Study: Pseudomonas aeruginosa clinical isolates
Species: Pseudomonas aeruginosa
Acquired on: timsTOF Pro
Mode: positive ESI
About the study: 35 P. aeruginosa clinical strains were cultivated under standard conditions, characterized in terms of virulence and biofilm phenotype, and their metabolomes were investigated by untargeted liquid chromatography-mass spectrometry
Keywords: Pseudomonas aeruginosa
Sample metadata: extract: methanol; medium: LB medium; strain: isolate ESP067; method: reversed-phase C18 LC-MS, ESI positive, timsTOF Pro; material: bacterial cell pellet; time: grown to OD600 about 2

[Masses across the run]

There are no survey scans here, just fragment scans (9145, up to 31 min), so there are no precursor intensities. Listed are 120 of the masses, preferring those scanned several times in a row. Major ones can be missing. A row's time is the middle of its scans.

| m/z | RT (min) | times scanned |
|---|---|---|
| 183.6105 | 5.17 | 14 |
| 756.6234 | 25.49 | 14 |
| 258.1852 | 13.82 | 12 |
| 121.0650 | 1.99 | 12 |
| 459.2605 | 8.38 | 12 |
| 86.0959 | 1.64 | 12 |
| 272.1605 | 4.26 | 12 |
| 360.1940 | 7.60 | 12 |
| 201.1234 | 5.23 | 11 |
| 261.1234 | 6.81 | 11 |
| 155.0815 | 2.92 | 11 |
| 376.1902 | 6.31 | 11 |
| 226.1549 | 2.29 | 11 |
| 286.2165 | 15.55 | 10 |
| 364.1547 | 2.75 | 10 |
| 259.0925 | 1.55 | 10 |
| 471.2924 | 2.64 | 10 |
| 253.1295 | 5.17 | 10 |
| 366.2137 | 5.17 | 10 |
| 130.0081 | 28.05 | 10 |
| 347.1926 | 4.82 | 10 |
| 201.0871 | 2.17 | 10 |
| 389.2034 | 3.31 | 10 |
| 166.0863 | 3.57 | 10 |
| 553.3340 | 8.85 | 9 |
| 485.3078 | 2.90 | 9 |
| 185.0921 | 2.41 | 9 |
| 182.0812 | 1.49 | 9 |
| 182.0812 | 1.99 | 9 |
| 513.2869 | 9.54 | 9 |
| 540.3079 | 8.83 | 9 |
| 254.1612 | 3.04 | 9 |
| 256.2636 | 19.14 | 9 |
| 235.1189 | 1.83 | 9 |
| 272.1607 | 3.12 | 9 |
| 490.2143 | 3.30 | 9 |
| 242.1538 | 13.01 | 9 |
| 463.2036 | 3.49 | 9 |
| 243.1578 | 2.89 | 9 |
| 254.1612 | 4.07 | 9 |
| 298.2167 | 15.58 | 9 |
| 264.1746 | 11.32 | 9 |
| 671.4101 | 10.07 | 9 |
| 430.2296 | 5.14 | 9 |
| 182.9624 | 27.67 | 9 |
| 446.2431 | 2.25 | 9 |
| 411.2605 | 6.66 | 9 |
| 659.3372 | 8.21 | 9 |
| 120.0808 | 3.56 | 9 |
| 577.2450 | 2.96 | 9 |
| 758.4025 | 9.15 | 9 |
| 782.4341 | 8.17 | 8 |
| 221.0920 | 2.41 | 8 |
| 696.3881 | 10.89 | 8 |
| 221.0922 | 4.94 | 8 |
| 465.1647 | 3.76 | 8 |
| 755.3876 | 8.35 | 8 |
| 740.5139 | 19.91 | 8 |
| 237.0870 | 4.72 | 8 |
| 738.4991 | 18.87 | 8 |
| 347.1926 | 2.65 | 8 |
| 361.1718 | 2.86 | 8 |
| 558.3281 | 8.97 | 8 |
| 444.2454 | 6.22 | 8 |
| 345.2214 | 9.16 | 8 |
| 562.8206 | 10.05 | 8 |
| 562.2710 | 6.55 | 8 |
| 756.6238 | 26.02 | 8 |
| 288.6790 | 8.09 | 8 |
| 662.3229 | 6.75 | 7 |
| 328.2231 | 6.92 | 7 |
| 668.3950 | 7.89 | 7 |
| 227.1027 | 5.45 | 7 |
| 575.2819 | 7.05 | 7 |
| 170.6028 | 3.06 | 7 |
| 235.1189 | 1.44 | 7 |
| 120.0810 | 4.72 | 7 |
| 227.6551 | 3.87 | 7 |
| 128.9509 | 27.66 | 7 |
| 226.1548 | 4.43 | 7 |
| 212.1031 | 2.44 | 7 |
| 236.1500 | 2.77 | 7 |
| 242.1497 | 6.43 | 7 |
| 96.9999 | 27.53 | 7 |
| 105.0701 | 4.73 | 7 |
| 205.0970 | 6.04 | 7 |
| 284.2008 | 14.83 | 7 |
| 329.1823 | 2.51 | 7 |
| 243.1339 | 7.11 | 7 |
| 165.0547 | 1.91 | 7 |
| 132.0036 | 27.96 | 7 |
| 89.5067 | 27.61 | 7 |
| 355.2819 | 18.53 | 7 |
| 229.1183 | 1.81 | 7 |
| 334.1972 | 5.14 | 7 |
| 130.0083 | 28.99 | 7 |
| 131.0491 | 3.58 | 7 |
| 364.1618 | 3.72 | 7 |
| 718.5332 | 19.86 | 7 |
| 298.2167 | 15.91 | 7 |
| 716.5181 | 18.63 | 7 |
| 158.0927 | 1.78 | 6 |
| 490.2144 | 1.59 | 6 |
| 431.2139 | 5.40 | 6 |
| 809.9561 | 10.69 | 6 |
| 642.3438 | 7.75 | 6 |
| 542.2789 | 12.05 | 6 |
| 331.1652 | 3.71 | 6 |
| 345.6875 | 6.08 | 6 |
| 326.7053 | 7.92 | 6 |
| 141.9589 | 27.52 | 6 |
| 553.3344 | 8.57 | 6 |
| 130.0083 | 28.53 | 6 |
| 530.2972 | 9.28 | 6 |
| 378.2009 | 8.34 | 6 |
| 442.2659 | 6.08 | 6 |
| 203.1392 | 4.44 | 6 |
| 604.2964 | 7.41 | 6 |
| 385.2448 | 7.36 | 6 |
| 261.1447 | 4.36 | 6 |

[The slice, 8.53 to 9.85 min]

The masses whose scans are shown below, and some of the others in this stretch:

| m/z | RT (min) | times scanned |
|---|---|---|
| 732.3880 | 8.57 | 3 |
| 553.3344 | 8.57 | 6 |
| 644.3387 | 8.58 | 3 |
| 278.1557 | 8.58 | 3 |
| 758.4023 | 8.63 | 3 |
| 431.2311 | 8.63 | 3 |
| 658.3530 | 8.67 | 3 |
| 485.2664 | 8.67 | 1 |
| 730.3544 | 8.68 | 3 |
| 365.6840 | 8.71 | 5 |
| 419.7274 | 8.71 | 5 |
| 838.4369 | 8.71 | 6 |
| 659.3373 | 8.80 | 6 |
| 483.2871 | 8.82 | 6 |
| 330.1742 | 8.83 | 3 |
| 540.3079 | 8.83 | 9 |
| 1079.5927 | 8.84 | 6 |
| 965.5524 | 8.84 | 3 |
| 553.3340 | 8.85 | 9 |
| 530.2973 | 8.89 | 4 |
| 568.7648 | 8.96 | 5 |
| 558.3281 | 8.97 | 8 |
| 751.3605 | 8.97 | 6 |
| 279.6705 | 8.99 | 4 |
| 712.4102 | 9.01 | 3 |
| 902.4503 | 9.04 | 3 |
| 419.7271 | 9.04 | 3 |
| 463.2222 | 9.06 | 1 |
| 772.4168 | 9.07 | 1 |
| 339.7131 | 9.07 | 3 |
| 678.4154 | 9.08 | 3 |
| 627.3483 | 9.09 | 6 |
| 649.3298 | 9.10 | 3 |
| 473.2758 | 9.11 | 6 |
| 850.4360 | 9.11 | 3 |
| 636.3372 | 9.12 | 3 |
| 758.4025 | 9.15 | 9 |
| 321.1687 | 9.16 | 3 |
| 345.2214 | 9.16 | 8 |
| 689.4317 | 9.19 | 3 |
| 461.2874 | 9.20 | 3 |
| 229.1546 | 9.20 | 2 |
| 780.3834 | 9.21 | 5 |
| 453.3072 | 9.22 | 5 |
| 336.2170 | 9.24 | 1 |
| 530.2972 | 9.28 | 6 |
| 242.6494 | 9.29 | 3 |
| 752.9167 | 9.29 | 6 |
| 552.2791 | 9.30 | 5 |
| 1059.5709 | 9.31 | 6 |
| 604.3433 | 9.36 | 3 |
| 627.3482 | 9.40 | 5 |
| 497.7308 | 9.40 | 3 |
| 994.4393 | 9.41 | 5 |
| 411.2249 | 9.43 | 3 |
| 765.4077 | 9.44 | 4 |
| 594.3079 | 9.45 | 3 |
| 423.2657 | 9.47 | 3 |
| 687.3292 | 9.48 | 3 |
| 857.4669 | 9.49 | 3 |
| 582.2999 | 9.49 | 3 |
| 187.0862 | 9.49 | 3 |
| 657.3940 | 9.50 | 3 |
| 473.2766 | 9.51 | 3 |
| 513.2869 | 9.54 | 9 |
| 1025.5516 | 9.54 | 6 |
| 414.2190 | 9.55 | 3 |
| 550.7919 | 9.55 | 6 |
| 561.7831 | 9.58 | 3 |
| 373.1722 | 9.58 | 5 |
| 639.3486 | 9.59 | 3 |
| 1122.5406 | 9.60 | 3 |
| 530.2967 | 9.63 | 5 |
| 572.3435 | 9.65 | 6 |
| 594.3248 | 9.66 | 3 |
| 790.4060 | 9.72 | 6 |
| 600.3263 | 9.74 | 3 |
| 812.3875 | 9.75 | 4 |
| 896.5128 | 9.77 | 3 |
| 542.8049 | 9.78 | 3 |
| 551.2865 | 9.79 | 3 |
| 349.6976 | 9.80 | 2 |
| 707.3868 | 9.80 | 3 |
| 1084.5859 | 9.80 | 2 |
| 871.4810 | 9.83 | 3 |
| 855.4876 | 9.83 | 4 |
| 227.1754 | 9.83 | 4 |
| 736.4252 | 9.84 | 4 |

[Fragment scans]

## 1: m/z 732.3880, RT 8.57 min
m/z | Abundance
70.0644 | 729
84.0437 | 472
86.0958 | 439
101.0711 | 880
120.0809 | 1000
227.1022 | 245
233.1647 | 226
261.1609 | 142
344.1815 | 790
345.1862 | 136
Ion C35H54N7O10+, likely [M+H]+ of C35H53N7O10; structure open.
Candidates for C35H53N7O10 [M+H]+, with the chance of each: CC(C)CC(NC(=O)C(N)Cc1ccccc1)C(=O)NC(CCC(N)=O)C(=O)N1CCCC1C(=O)NC(CCC(=O)O)C(=O)NC(C(=O)O)C(C)C (in silico) (0.19); not listed (0.81)
Peaks: 70.0644 C4H8N+; 84.0437 C4H6NO+; 86.0958 C5H12N+; 101.0711 C4H9N2O+; 120.0809 C8H10N+; 227.1022 C10H15N2O4+; 233.1647 C14H21N2O+; 261.1609 C15H21N2O2+; 344.1815 C15H26N3O6+

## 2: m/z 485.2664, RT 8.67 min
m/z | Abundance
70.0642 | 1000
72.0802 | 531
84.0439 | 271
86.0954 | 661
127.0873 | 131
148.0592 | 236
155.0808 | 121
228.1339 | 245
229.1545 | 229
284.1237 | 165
Low-mass fragments fit 127.0873 C6H11N2O+, 84.0439 C4H6NO+, 72.0802 C4H10N+. No confident formula. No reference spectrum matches.

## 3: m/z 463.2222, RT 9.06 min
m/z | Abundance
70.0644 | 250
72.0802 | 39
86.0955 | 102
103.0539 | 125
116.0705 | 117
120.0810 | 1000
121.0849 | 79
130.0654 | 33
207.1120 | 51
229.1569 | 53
Low-mass fragments fit 120.0810 C8H10N+, 116.0705 C5H10NO2+, 103.0539 C8H7+. No confident formula. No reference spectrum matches.

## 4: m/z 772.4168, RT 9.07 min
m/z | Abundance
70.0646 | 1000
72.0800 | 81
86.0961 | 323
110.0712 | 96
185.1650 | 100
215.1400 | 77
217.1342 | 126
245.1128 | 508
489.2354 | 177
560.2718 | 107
Low-mass fragments fit 110.0712 C5H8N3+, 86.0961 C5H12N+, 70.0646 C4H8N+. No confident formula. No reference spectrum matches.

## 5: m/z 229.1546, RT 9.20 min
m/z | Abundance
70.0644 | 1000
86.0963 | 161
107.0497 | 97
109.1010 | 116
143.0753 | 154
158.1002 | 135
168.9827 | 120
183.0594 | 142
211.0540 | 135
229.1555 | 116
Ion C11H21N2O3+, likely [M+H]+ of C11H20N2O3; structure open.
Peaks: 70.0644 C4H8N+; 86.0963 C5H12N+; 107.0497 C7H7O+; 109.1010 C8H13+; 229.1555 C11H21N2O3+ (precursor)

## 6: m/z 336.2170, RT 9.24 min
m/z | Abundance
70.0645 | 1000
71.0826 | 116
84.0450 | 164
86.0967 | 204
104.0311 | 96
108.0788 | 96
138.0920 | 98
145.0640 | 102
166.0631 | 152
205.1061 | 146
The ion is C19H30NO4+.
Peaks: 70.0645 C4H8N+; 84.0450 C4H6NO+; 86.0967 C5H12N+; 138.0920 C8H12NO+; 145.0640 C10H9O+; 166.0631 C9H10O3+•

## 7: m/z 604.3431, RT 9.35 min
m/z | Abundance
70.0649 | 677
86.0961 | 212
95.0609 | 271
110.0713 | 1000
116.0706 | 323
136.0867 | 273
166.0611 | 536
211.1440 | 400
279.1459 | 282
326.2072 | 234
Ion C29H46N7O7+, likely [M+H]+ of C29H45N7O7; structure open.
Peaks: 70.0649 C4H8N+; 86.0961 C5H12N+; 95.0609 C5H7N2+; 110.0713 C5H8N3+; 116.0706 C5H10NO2+; 136.0867 C7H10N3+; 166.0611 C7H8N3O2+; 211.1440 C11H19N2O2+; 279.1459 C13H19N4O3+; 326.2072 C16H28N3O4+

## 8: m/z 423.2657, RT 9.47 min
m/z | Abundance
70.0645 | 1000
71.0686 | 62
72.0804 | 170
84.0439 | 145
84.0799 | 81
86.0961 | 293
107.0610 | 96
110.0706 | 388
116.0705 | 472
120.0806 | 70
Best ion formula, uncertain: C26H35N2O3+. This scan alone may not settle the call.
Peaks: 70.0645 C4H8N+; 72.0804 C4H10N+; 84.0439 C4H6NO+; 84.0799 C5H10N+; 86.0961 C5H12N+; 107.0610 C6H7N2+; 116.0705 C5H10NO2+; 120.0806 C8H10N+

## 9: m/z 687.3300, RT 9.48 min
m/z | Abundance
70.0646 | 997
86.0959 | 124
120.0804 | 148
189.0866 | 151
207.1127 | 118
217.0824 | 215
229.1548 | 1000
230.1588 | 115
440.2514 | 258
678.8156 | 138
Best ion formula, uncertain: C28H47N8O12+.
Peaks: 70.0646 C4H8N+; 86.0959 C5H12N+; 120.0804 C8H10N+; 189.0866 C7H13N2O4+; 207.1127 C11H15N2O2+; 229.1548 C11H21N2O3+; 440.2514 C20H34N5O6+

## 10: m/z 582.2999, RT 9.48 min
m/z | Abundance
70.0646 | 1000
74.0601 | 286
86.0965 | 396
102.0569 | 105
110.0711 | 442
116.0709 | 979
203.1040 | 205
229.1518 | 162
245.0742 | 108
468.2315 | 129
Low-mass fragments fit 116.0709 C5H10NO2+, 110.0711 C5H8N3+, 86.0965 C5H12N+, 74.0601 C3H8NO+, 70.0646 C4H8N+. No confident formula. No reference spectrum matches.

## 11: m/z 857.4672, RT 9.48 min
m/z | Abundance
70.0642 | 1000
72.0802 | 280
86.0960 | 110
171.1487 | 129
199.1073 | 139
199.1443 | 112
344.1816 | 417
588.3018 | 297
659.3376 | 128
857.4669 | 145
Low-mass fragments fit 86.0960 C5H12N+, 72.0802 C4H10N+. No confident formula. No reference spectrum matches.

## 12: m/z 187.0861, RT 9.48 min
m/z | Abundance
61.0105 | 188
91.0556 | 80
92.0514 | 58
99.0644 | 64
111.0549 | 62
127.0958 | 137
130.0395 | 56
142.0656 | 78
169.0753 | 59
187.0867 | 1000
Best ion formula, uncertain: C11H11N2O+. This scan alone may not settle the call.

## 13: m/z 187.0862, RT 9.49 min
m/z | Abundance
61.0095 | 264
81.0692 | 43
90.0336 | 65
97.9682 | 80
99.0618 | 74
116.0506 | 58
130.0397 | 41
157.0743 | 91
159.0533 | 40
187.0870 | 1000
Best ion formula, uncertain: C11H11N2O+. This scan alone may not settle the call.

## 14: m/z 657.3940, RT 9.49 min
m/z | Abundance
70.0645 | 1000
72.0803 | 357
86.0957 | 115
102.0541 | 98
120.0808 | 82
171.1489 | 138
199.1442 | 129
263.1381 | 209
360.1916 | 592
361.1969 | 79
[M+H]+ of C34H52N6O7; probably CC(C)C(N)C(=O)NC(C(=O)NC(C(=O)N1CCCC1C(=O)N1CCCC1C(=O)NC(Cc1ccccc1)C(=O)O)C(C)C)C(C)C or a near isomer.
Peaks: 70.0645 C4H8N+; 72.0803 C4H10N+; 86.0957 C5H12N+; 120.0808 C8H10N+; 171.1489 C9H19N2O+; 199.1442 C10H19N2O2+; 360.1916 C19H26N3O4+

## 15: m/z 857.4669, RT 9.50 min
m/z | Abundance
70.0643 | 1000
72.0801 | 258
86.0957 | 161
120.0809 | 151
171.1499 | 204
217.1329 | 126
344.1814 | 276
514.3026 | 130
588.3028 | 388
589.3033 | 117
Low-mass fragments fit 171.1499 C9H19N2O+, 120.0809 C8H10N+. No confident formula. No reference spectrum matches.

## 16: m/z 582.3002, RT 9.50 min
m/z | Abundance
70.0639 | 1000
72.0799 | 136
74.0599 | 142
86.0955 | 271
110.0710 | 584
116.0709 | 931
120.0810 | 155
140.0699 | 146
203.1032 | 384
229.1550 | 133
Low-mass fragments fit 120.0810 C8H10N+, 116.0709 C5H10NO2+, 110.0710 C5H8N3+, 74.0599 C3H8NO+. No confident formula. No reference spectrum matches.

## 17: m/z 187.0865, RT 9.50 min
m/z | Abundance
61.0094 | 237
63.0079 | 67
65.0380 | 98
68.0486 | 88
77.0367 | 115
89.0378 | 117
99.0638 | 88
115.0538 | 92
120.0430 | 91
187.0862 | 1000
Ion C11H11N2O+, likely [M+H]+ of C11H10N2O; structure open.

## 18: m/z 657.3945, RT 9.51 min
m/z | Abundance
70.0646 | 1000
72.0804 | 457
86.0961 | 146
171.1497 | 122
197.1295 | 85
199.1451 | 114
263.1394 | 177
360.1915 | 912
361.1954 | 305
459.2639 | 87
[M+H]+ of C34H52N6O7; probably CC(C)C(N)C(=O)NC(C(=O)NC(C(=O)N1CCCC1C(=O)N1CCCC1C(=O)NC(Cc1ccccc1)C(=O)O)C(C)C)C(C)C or a near isomer.
Peaks: 70.0646 C4H8N+; 72.0804 C4H10N+; 86.0961 C5H12N+; 171.1497 C9H19N2O+; 197.1295 C10H17N2O2+; 199.1451 C10H19N2O2+; 263.1394 C14H19N2O3+; 360.1915 C19H26N3O4+

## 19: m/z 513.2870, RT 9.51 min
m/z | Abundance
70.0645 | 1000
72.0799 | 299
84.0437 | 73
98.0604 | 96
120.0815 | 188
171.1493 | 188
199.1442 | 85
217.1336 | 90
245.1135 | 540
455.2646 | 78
Low-mass fragments fit 171.1493 C9H19N2O+, 120.0815 C8H10N+, 98.0604 C5H8NO+, 70.0645 C4H8N+. No confident formula. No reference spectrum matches.

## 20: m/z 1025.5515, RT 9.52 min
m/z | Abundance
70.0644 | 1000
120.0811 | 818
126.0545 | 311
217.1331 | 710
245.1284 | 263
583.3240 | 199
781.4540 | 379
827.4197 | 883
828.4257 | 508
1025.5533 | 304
Low-mass fragments fit 120.0811 C8H10N+. No confident formula. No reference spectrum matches.

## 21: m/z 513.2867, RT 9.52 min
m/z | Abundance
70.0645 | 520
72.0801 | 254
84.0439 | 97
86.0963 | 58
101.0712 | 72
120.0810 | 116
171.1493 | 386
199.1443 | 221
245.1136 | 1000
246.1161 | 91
Low-mass fragments fit 171.1493 C9H19N2O+, 120.0810 C8H10N+, 101.0712 C4H9N2O+, 86.0963 C5H12N+, 84.0439 C4H6NO+, 72.0801 C4H10N+, 70.0645 C4H8N+. No confident formula. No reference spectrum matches.

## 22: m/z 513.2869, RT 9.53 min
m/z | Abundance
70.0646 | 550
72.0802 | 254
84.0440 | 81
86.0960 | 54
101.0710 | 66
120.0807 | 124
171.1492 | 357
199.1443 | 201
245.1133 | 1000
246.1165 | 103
Low-mass fragments fit 171.1492 C9H19N2O+, 120.0807 C8H10N+, 101.0710 C4H9N2O+, 86.0960 C5H12N+, 84.0440 C4H6NO+, 72.0802 C4H10N+, 70.0646 C4H8N+. No confident formula. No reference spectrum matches.

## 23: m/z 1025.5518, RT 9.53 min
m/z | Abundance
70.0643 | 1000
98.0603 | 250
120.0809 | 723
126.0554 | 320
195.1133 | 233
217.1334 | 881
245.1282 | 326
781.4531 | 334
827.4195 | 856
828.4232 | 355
Low-mass fragments fit 126.0554 C6H8NO2+, 120.0809 C8H10N+, 98.0603 C5H8NO+. No confident formula. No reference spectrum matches.

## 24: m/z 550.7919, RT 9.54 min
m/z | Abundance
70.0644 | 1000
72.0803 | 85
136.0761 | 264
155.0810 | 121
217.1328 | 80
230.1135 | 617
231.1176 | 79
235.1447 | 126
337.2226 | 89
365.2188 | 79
Low-mass fragments fit 136.0761 C8H10NO+, 72.0803 C4H10N+. No confident formula. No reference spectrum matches.

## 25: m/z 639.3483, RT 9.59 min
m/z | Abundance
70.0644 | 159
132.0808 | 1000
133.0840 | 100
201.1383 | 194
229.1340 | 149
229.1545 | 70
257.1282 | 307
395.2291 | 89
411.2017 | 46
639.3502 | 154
Ion C33H47N6O7+, likely [M+H]+ of C33H46N6O7; structure open.
Peaks: 70.0644 C4H8N+; 132.0808 C9H10N+; 201.1383 C13H17N2+; 229.1340 C14H17N2O+; 229.1545 C11H21N2O3+; 257.1282 C15H17N2O2+; 395.2291 C19H31N4O5+; 411.2017 C22H27N4O4+; 639.3502 C33H47N6O7+ (precursor)

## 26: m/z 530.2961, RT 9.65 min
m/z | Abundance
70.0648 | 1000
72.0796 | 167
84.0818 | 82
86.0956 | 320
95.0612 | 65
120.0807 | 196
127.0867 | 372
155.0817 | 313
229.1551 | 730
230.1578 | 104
Tentatively CCC(C)C(NC(=O)C1CCCN1C(=O)CNC(=O)C1CCCN1C(=O)C(N)Cc1ccccc1)C(=O)O or a related isomer (C27H39N5O6, [M+H]+).
Candidates for C27H39N5O6 [M+H]+, with the chance of each: CCC(C)C(NC(=O)C1CCCN1C(=O)CNC(=O)C1CCCN1C(=O)C(N)Cc1ccccc1)C(=O)O (0.40); CC(C)CC(NC(=O)C1CCCN1C(=O)CNC(=O)C1CCCN1C(=O)C(N)Cc1ccccc1)C(=O)O (in silico) (0.04); not listed (0.56)
Peaks: 70.0648 C4H8N+; 84.0818 C5H10N+; 86.0956 C5H12N+; 95.0612 C5H7N2+; 120.0807 C8H10N+; 127.0867 C6H11N2O+; 155.0817 C7H11N2O2+; 229.1551 C11H21N2O3+

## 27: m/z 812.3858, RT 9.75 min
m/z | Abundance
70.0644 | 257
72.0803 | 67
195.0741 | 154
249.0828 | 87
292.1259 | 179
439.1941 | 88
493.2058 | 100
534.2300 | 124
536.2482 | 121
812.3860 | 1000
Low-mass fragments fit 72.0803 C4H10N+. No confident formula. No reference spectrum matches.

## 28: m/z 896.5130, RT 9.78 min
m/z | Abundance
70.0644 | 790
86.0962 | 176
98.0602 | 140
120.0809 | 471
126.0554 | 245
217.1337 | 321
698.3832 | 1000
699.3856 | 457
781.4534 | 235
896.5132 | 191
Low-mass fragments fit 126.0554 C6H8NO2+, 120.0809 C8H10N+, 98.0602 C5H8NO+, 86.0962 C5H12N+. No confident formula. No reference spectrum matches.

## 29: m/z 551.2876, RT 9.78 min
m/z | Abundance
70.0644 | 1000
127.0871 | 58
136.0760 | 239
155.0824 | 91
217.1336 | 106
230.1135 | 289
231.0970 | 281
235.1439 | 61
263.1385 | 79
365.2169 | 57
Low-mass fragments fit 136.0760 C8H10NO+, 127.0871 C6H11N2O+. No confident formula. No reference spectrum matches.

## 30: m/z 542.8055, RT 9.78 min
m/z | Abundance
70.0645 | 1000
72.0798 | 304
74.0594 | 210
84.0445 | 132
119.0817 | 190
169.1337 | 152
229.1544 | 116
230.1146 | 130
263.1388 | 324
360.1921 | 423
Low-mass fragments fit 169.1337 C9H17N2O+, 119.0817 C4H11N2O2+, 84.0445 C4H6NO+, 74.0594 C3H8NO+, 70.0645 C4H8N+. No confident formula. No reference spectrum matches.

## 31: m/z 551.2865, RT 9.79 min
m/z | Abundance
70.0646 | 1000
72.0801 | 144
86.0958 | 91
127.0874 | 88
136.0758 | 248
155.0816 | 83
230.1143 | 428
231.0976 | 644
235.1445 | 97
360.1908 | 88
Low-mass fragments fit 155.0816 C7H11N2O2+, 136.0758 C8H10NO+, 86.0958 C5H12N+, 72.0801 C4H10N+, 70.0646 C4H8N+. Ranked ion formulas (unconfirmed): C30H39N4O6+ 0.08. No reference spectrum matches.

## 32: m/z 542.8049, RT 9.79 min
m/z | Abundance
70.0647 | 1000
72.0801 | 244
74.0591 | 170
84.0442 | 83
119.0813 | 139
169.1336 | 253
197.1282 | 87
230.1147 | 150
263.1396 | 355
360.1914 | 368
Low-mass fragments fit 169.1336 C9H17N2O+, 119.0813 C4H11N2O2+, 84.0442 C4H6NO+, 72.0801 C4H10N+, 70.0647 C4H8N+. No confident formula. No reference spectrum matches.

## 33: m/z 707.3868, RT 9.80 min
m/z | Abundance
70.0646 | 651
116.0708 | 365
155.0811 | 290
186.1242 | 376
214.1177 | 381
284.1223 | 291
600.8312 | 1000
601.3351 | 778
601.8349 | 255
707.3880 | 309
Low-mass fragments fit 116.0708 C5H10NO2+, 70.0646 C4H8N+. No confident formula. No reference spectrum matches.

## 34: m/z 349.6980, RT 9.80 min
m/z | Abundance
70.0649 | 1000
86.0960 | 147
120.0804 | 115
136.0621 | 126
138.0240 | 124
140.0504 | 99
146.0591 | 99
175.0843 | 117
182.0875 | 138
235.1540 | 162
Low-mass fragments fit 136.0621 C5H6N5+, 120.0804 C8H10N+, 86.0960 C5H12N+, 70.0649 C4H8N+. No confident formula. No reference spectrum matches.

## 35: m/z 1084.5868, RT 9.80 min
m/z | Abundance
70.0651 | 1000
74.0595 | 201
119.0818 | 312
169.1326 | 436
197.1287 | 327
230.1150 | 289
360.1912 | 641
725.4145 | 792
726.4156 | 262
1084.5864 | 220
Low-mass fragments fit 119.0818 C4H11N2O2+, 74.0595 C3H8NO+, 70.0651 C4H8N+. No confident formula. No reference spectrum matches.

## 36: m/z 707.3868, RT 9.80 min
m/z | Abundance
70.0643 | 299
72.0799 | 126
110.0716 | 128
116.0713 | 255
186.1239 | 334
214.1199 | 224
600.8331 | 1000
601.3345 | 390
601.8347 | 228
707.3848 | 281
Low-mass fragments fit 116.0713 C5H10NO2+, 110.0716 C5H8N3+. No confident formula. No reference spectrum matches.

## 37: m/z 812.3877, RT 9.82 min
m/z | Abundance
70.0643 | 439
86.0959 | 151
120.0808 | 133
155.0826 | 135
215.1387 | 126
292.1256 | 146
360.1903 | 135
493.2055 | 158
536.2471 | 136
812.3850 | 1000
Low-mass fragments fit 120.0808 C8H10N+, 86.0959 C5H12N+. No confident formula. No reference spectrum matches.

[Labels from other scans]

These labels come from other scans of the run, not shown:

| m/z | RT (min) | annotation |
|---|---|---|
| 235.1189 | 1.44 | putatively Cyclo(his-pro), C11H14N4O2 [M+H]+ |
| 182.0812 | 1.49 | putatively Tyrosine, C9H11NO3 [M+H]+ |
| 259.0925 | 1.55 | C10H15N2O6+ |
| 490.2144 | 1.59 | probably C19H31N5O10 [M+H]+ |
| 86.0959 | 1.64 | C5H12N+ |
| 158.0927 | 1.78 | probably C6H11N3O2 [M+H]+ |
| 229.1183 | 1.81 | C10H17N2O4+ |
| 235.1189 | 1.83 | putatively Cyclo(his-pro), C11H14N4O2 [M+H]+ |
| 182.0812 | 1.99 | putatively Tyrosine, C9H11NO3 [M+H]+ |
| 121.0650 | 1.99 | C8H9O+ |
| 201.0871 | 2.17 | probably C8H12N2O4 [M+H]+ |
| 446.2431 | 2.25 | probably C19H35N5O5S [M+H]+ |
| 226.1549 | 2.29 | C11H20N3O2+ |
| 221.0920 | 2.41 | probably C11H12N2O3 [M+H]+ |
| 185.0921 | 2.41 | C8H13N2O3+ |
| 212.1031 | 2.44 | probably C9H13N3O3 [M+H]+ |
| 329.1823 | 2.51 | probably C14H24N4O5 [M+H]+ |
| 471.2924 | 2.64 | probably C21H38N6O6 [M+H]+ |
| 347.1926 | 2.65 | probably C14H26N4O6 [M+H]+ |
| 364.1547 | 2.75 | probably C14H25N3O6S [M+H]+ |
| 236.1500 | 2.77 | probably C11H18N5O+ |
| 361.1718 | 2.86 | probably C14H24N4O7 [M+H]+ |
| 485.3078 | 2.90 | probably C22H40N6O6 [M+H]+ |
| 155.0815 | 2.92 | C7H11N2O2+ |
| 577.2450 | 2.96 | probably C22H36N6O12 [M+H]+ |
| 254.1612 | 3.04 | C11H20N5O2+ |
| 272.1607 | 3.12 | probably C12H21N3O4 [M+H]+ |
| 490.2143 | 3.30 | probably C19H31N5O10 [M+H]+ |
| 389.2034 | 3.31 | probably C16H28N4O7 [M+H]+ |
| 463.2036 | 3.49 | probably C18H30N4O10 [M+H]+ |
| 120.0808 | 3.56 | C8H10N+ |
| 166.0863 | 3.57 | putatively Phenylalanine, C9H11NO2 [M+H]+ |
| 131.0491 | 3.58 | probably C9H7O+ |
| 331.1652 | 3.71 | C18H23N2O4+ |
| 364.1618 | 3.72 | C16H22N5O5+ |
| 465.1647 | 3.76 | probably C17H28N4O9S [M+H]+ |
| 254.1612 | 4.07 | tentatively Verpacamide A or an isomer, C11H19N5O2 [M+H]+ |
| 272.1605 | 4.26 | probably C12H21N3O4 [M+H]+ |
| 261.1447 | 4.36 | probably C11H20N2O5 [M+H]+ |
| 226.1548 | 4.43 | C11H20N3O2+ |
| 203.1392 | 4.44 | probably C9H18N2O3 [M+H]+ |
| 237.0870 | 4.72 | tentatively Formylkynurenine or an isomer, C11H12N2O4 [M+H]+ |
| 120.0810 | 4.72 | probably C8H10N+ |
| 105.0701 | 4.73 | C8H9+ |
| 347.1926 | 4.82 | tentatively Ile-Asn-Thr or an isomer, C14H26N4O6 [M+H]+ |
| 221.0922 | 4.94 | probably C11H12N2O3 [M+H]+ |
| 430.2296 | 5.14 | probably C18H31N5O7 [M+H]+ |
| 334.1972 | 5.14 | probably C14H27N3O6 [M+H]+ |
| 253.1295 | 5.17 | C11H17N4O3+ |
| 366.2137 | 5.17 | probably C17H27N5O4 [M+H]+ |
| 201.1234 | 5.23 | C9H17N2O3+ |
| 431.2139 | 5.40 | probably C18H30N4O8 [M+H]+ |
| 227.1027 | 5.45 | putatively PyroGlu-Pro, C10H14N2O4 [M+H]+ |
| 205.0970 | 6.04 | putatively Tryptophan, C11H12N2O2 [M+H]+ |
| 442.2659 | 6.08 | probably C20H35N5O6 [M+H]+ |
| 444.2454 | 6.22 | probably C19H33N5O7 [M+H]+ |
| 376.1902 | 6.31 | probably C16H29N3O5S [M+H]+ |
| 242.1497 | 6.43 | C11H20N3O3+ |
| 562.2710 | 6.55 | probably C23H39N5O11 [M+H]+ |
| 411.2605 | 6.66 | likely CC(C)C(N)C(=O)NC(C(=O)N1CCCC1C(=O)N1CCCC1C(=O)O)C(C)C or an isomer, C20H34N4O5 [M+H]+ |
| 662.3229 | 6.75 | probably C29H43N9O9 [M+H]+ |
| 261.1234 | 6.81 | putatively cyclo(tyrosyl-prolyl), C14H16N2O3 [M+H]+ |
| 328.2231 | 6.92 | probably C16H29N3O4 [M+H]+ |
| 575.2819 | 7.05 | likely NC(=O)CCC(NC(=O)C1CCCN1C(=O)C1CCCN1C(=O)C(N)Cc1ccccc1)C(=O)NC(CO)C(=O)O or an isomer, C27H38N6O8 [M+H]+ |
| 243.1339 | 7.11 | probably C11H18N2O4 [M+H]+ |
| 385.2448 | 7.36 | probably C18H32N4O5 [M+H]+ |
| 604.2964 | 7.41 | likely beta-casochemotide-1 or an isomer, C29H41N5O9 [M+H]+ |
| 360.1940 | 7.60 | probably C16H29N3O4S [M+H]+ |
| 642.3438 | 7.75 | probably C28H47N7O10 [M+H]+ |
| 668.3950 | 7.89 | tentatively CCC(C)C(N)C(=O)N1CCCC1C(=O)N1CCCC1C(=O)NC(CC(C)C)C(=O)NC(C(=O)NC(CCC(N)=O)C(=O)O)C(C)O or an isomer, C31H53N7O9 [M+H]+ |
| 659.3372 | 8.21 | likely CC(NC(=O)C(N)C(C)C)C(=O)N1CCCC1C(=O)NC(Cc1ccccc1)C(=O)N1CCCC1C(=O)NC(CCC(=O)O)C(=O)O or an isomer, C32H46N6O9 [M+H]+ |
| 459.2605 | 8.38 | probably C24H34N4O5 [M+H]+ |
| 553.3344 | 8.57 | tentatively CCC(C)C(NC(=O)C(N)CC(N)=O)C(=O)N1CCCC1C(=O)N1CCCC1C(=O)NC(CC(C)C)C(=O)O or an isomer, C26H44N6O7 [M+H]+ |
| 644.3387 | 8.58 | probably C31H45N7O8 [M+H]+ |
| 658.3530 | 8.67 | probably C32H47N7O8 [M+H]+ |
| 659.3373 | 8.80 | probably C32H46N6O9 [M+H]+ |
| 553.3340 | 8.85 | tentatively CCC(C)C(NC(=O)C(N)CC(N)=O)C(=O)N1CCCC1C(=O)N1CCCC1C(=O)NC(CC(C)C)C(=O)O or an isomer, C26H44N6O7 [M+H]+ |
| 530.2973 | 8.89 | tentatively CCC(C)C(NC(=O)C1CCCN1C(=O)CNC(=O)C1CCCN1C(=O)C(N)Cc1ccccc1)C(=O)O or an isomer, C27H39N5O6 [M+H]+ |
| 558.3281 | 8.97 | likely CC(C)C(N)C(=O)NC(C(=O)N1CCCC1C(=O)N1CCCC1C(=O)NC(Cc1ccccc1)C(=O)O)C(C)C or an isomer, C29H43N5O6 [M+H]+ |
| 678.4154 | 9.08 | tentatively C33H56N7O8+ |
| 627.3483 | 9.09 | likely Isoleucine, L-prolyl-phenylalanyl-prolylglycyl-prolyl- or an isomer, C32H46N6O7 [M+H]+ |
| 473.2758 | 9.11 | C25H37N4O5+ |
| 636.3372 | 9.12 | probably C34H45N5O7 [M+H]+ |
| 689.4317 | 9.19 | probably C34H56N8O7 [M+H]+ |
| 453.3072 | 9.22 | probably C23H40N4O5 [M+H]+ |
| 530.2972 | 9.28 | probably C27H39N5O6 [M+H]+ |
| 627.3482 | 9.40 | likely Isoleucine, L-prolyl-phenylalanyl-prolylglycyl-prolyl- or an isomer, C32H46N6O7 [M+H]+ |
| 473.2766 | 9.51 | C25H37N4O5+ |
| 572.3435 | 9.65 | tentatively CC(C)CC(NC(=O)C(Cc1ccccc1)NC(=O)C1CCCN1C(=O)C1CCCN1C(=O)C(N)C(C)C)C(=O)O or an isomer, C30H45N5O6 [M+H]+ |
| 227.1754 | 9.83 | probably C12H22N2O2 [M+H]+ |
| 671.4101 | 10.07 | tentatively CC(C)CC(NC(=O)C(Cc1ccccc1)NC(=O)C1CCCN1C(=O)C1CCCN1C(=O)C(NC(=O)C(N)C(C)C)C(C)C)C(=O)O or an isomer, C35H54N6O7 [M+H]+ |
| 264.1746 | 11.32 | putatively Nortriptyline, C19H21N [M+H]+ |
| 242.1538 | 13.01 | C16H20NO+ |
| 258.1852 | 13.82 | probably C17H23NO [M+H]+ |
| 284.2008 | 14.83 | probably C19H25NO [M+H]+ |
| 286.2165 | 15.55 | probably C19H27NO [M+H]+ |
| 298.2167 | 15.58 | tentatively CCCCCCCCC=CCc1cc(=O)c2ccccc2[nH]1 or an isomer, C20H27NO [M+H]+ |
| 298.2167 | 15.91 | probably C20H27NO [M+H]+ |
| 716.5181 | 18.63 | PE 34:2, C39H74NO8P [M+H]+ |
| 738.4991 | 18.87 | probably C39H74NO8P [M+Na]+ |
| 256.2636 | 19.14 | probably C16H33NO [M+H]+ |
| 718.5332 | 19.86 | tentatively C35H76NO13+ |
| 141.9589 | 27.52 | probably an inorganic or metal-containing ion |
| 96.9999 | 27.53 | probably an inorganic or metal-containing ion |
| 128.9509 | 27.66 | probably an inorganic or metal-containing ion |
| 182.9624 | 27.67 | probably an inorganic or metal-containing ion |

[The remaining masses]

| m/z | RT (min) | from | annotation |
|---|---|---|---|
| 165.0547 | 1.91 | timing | probably [M+H-NH3]+ of the molecule that gives 182.0812 (putatively Tyrosine) |
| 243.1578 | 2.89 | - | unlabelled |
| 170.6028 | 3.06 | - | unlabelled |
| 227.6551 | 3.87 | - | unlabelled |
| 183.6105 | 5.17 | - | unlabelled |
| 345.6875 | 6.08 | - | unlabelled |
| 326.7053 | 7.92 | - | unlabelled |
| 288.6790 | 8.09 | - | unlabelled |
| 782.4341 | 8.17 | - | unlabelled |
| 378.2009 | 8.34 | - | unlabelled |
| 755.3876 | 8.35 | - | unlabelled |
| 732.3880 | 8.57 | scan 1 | probably C35H53N7O10 [M+H]+ |
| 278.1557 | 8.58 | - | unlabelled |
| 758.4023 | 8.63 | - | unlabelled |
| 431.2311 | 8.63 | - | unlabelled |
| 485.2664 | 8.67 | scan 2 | unlabelled |
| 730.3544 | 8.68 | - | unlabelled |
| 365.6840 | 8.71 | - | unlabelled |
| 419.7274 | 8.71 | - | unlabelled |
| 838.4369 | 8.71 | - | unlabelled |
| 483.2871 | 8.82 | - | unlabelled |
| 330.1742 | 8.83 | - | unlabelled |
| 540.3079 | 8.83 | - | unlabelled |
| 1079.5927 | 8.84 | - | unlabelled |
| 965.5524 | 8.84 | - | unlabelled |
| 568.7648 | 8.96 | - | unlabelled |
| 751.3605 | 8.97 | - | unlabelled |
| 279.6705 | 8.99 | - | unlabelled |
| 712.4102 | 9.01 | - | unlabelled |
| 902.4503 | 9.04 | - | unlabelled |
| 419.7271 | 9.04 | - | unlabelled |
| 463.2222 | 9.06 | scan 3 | unlabelled |
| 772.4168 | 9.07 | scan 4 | unlabelled |
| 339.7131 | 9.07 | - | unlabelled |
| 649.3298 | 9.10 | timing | probably [M+Na]+ of the molecule that gives 627.3483 (C32H46N6O7) |
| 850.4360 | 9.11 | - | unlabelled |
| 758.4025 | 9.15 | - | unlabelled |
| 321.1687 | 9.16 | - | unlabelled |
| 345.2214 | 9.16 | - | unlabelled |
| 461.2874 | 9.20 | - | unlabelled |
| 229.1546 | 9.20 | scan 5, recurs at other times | probably C11H20N2O3 [M+H]+ (perhaps background, or a peak's tail) |
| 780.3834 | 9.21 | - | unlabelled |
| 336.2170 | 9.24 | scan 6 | C19H30NO4+ |
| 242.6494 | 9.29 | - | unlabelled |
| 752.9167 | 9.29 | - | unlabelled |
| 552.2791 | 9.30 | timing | probably [M+Na]+ of the molecule that gives 530.2972 (C27H39N5O6) |
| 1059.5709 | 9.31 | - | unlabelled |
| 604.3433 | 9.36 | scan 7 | probably C29H45N7O7 [M+H]+ |
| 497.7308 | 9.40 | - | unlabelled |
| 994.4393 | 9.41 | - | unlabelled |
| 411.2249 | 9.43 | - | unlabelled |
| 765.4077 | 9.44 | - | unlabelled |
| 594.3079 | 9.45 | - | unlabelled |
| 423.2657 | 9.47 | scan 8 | tentatively C26H35N2O3+ |
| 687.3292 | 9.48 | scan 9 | tentatively C28H47N8O12+ |
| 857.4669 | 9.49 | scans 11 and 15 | unlabelled |
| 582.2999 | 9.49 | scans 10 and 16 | unlabelled |
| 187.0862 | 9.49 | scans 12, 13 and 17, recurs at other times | probably C11H10N2O [M+H]+ (perhaps background, or a peak's tail) |
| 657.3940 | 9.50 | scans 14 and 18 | likely CC(C)C(N)C(=O)NC(C(=O)NC(C(=O)N1CCCC1C(=O)N1CCCC1C(=O)NC(Cc1ccccc1)C(=O)O)C(C)C)C(C)C or an isomer, C34H52N6O7 [M+H]+ |
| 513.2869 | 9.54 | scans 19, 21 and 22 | unlabelled |
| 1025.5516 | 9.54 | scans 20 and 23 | unlabelled |
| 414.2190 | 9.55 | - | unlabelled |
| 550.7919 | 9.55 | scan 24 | unlabelled |
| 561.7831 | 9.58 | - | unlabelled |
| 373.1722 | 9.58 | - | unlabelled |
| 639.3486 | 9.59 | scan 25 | probably C33H46N6O7 [M+H]+ |
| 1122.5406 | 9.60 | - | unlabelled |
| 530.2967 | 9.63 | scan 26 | tentatively CCC(C)C(NC(=O)C1CCCN1C(=O)CNC(=O)C1CCCN1C(=O)C(N)Cc1ccccc1)C(=O)O or an isomer, C27H39N5O6 [M+H]+ |
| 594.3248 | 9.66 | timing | probably [M+Na]+ of the molecule that gives 572.3435 (C30H45N5O6) |
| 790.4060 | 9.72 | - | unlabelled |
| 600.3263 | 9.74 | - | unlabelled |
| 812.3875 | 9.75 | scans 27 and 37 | unlabelled |
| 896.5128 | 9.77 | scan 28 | unlabelled |
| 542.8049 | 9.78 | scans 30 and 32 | unlabelled |
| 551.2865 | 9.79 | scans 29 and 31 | unlabelled |
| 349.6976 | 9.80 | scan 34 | unlabelled |
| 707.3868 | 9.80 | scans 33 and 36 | unlabelled |
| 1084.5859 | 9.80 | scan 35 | unlabelled |
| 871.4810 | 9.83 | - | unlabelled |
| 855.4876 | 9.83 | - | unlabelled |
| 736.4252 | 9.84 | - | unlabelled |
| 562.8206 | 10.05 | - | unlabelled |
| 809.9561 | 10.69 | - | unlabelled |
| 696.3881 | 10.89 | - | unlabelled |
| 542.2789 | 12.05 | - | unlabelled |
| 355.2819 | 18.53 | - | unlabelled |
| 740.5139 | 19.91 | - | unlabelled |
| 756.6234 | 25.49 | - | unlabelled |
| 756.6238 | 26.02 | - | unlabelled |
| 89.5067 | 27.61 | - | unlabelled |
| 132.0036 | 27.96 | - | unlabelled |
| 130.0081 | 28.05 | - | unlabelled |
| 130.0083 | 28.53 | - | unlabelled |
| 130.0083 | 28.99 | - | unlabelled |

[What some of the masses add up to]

- At 1.99 min, 2 masses probably come from one molecule, putatively Tyrosine (C9H11NO3): 182.0812 [M+H]+ and 165.0547 [M+H-NH3]+.
- At 9.09 min, 2 masses probably come from one molecule, likely Isoleucine, L-prolyl-phenylalanyl-prolylglycyl-prolyl- or an isomer (C32H46N6O7): 627.3483 [M+H]+ and 649.3298 [M+Na]+.
- At 9.28 min, 2 masses probably come from one molecule, C27H39N5O6: 530.2972 [M+H]+ and 552.2791 [M+Na]+.
- At 9.65 min, 2 masses probably come from one molecule, tentatively CC(C)CC(NC(=O)C(Cc1ccccc1)NC(=O)C1CCCN1C(=O)C1CCCN1C(=O)C(N)C(C)C)C(=O)O or an isomer (C30H45N5O6): 572.3435 [M+H]+ and 594.3248 [M+Na]+.